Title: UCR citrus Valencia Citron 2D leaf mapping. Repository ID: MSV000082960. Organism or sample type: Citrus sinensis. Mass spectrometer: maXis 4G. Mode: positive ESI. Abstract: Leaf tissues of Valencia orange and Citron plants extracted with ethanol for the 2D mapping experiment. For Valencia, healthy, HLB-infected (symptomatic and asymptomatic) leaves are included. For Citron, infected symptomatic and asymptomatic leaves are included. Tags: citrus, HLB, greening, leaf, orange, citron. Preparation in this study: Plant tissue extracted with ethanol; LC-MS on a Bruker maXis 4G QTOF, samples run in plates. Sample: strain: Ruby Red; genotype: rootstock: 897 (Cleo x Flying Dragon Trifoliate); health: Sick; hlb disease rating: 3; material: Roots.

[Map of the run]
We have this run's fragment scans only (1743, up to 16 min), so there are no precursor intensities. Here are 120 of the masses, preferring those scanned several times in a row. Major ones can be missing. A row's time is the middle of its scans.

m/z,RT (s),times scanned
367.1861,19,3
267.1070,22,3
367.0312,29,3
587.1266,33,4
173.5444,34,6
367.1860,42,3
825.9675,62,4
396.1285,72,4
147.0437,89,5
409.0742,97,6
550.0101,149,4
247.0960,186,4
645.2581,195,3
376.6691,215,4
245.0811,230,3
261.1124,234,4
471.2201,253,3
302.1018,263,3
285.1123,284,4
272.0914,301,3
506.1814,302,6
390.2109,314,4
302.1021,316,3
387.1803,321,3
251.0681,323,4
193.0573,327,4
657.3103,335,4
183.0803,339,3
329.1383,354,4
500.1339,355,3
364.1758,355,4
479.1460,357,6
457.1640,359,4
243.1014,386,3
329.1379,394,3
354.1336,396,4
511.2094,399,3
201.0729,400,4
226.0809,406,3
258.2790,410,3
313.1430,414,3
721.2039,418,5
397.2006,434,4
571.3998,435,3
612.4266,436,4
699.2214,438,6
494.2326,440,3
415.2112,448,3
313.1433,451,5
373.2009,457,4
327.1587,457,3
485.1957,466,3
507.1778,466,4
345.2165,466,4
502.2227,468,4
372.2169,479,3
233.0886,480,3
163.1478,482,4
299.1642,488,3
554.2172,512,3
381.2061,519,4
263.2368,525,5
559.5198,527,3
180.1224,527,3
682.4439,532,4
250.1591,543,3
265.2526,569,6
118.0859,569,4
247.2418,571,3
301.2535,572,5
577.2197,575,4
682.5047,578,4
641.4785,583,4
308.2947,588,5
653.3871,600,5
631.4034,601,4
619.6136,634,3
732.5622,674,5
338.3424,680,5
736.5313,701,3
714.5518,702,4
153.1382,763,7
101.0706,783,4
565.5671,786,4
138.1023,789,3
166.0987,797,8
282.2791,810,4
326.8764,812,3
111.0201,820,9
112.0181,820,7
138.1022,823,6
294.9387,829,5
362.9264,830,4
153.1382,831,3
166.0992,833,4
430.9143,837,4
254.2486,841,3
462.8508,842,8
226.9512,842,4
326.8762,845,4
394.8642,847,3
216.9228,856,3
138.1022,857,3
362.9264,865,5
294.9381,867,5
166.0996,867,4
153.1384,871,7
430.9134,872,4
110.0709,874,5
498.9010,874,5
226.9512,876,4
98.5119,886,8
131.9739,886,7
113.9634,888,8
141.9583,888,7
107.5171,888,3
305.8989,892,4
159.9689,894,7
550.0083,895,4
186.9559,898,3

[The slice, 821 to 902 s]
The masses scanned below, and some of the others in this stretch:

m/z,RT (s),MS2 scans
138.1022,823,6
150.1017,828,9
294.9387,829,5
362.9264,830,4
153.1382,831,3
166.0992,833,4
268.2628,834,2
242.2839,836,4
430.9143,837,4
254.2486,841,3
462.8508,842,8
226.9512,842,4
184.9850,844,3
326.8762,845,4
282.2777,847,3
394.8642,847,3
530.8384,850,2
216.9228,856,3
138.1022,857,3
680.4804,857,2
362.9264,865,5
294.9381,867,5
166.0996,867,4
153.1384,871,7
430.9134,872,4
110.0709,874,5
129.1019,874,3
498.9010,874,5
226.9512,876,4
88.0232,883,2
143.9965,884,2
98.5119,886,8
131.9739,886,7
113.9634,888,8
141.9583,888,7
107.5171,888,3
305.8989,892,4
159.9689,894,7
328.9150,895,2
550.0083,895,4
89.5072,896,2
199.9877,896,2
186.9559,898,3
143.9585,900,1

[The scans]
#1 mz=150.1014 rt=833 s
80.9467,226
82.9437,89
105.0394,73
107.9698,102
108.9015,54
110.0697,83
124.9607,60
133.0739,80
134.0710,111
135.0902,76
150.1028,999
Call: Tentative composition C8H12N3+. This scan alone may not settle the call.

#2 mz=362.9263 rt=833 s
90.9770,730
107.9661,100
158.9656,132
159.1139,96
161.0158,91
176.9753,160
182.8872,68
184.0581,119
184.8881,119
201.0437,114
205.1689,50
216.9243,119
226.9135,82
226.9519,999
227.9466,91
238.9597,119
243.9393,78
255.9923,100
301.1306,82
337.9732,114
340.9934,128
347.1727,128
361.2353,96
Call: Likely salt cluster ion. This scan alone may not settle the call.

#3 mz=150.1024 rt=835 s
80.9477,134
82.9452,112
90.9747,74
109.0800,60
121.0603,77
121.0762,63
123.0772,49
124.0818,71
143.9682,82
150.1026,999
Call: Tentative composition C8H12N3+. This scan alone may not settle the call.

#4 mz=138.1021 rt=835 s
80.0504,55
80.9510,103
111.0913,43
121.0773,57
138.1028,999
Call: Ion C7H12N3+, likely [M+H]+ of C7H11N3; structure open.
Peaks:
m/z 138.1028 precursor
m/z 121.0773 C7H9N2+ (loss of NH3)
m/z 111.0913 C6H11N2+ (loss of HCN)
m/z 80.0504 C5H6N+ (loss of C2H6N2)
Possible structures for C7H11N3 [M+H]+ (probability):
4,5,6,7-tetrahydro-1H-indazol-5-amine, NC1CCc2[nH]ncc2C1 0.10
4-methanimidoyl-5-methyliminopenta-1,3-dien-3-amine, C=CC(N)=C(C=N)C=NC 0.05
4-cyclopropyl-3-methyl-1,4-dihydropyrazol-5-imine, CC1=NNC(=N)C1C1CC1 0.04
something else 0.81

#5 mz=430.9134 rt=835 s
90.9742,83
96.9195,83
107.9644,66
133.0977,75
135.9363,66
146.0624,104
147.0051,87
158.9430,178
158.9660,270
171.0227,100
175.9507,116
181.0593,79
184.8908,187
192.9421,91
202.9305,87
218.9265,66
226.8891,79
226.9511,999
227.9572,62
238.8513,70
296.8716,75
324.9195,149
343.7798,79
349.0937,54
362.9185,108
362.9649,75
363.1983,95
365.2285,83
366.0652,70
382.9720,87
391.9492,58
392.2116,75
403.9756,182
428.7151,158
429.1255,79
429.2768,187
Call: Likely salt cluster ion. This scan alone may not settle the call.

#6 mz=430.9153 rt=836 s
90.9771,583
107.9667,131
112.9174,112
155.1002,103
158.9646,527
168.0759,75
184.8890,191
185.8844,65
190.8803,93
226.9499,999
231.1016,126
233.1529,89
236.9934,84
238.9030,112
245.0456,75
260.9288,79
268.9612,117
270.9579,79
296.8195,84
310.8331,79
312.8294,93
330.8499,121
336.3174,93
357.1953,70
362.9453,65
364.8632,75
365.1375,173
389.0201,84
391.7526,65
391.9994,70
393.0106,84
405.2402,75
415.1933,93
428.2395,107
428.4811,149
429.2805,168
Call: Likely salt cluster ion. This scan alone may not settle the call.

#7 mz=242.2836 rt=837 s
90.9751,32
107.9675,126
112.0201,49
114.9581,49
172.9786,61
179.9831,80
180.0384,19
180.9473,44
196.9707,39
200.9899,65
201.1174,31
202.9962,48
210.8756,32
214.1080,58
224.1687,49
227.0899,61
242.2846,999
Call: Tentative composition C16H36N+.

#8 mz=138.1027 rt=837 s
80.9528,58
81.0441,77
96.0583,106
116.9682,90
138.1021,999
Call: Ion C7H12N3+, likely [M+H]+ of C7H11N3; structure open.

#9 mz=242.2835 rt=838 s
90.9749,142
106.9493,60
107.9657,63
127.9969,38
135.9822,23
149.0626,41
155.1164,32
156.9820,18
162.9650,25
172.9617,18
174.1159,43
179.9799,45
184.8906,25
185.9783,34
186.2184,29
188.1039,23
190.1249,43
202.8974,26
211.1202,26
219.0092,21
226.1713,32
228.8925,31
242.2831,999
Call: Composition C16H36N+; not identified further. This scan alone may not settle the call.

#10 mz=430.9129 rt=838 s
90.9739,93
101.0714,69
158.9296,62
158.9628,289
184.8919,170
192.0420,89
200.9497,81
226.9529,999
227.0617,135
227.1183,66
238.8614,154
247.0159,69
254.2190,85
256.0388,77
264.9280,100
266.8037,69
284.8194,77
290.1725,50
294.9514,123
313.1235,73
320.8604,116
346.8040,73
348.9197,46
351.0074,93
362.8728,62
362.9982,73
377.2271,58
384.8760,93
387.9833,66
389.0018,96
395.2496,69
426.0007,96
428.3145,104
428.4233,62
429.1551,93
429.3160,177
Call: Likely salt cluster ion. This scan alone may not settle the call.

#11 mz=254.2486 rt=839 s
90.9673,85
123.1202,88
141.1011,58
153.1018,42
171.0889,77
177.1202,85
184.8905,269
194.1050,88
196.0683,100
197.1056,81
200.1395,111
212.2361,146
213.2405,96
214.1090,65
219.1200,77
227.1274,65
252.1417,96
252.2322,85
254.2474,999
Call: Tentative composition C16H32NO+. This scan alone may not settle the call.

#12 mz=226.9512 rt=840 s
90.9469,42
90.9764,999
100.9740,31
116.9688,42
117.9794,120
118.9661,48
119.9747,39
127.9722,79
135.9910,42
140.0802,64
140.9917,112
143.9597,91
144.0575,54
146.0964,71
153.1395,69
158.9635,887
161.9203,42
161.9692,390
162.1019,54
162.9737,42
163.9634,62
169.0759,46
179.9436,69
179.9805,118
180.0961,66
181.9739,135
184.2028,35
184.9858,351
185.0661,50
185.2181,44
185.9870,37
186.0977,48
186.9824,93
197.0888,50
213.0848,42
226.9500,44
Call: Likely salt cluster ion.

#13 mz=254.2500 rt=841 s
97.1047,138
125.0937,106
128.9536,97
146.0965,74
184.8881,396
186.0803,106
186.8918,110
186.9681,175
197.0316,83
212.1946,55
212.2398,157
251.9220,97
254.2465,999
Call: Tentative composition C16H32NO+. This scan alone may not settle the call.

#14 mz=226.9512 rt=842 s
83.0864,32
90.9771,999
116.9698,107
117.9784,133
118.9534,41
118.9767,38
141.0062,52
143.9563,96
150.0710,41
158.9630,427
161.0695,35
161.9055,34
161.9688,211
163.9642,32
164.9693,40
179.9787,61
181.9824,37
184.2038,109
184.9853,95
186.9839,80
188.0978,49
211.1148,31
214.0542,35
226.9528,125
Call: Likely salt cluster ion.

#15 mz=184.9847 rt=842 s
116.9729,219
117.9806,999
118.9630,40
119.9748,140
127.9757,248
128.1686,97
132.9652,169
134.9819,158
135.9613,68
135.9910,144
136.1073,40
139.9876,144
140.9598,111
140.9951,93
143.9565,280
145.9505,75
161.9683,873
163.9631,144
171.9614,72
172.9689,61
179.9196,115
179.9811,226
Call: Likely inorganic or metal-containing ion.

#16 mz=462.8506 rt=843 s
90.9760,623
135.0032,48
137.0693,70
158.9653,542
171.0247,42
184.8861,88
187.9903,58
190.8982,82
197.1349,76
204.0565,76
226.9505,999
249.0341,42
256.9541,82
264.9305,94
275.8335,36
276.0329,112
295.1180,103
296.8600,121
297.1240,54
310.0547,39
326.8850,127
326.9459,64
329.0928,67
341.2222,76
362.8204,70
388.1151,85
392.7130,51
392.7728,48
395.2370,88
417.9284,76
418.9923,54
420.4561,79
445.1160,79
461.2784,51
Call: Likely inorganic or metal-containing ion. This scan alone may not settle the call.

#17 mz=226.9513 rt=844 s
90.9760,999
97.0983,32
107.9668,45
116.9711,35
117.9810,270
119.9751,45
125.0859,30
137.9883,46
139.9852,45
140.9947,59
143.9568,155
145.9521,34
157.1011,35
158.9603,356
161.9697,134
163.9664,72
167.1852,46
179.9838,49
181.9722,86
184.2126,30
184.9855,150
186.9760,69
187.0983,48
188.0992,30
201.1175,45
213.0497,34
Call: Likely salt cluster ion.

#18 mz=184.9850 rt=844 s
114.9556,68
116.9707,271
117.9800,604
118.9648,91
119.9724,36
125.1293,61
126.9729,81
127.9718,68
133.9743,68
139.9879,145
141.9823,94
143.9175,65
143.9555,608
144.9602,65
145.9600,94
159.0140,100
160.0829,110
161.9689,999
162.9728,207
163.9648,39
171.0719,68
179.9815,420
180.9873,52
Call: Likely inorganic or metal-containing ion.

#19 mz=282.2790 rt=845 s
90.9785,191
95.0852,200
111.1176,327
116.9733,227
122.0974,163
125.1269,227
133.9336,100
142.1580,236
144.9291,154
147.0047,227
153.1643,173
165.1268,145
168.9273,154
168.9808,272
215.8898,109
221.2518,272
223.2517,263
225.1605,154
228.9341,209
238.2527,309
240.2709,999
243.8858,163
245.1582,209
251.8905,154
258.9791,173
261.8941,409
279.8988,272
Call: By mass alone: 153.1643 C11H21+, 142.1580 C9H20N+, 111.1176 C8H15+. Formula: undetermined. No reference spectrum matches.

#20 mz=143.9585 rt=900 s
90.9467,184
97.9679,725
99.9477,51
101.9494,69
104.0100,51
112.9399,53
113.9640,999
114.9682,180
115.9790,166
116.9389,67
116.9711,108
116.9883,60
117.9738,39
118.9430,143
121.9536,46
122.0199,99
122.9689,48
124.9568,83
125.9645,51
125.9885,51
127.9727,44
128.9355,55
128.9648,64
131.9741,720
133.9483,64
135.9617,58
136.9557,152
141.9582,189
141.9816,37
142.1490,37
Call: Likely inorganic or metal-containing ion.

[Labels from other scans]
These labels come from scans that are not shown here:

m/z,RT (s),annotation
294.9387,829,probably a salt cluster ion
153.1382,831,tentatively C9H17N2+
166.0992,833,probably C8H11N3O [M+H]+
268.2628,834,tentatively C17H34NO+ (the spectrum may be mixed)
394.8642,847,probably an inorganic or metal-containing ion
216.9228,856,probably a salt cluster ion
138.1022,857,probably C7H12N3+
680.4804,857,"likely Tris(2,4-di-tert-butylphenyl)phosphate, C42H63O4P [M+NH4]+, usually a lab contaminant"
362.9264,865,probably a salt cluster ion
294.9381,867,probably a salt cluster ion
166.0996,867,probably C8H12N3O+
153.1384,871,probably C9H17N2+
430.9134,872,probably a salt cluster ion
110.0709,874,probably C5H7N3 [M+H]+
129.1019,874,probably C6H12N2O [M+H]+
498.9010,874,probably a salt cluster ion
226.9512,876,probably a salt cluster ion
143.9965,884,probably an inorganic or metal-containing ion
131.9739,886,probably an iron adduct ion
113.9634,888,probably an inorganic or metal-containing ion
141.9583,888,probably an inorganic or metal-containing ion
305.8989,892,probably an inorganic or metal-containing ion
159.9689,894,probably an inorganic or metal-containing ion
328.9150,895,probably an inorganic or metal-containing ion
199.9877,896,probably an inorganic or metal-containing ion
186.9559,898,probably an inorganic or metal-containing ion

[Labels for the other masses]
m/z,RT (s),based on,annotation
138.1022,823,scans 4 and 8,probably C7H11N3 [M+H]+
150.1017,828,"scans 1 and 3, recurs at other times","tentatively C8H12N3+ (perhaps background, or a peak's tail)"
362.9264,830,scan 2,probably a salt cluster ion
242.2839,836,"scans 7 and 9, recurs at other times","tentatively C16H36N+ (perhaps background, or a peak's tail)"
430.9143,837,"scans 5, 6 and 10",probably a salt cluster ion
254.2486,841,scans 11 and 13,tentatively C16H32NO+
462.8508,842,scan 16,probably an inorganic or metal-containing ion
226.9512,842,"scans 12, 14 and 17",probably a salt cluster ion
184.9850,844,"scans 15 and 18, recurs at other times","probably an inorganic or metal-containing ion (perhaps background, or a peak's tail)"
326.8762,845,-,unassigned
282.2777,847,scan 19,unassigned
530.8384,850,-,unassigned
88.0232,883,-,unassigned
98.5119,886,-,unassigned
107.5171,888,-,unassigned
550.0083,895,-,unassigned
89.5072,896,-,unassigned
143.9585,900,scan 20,probably an inorganic or metal-containing ion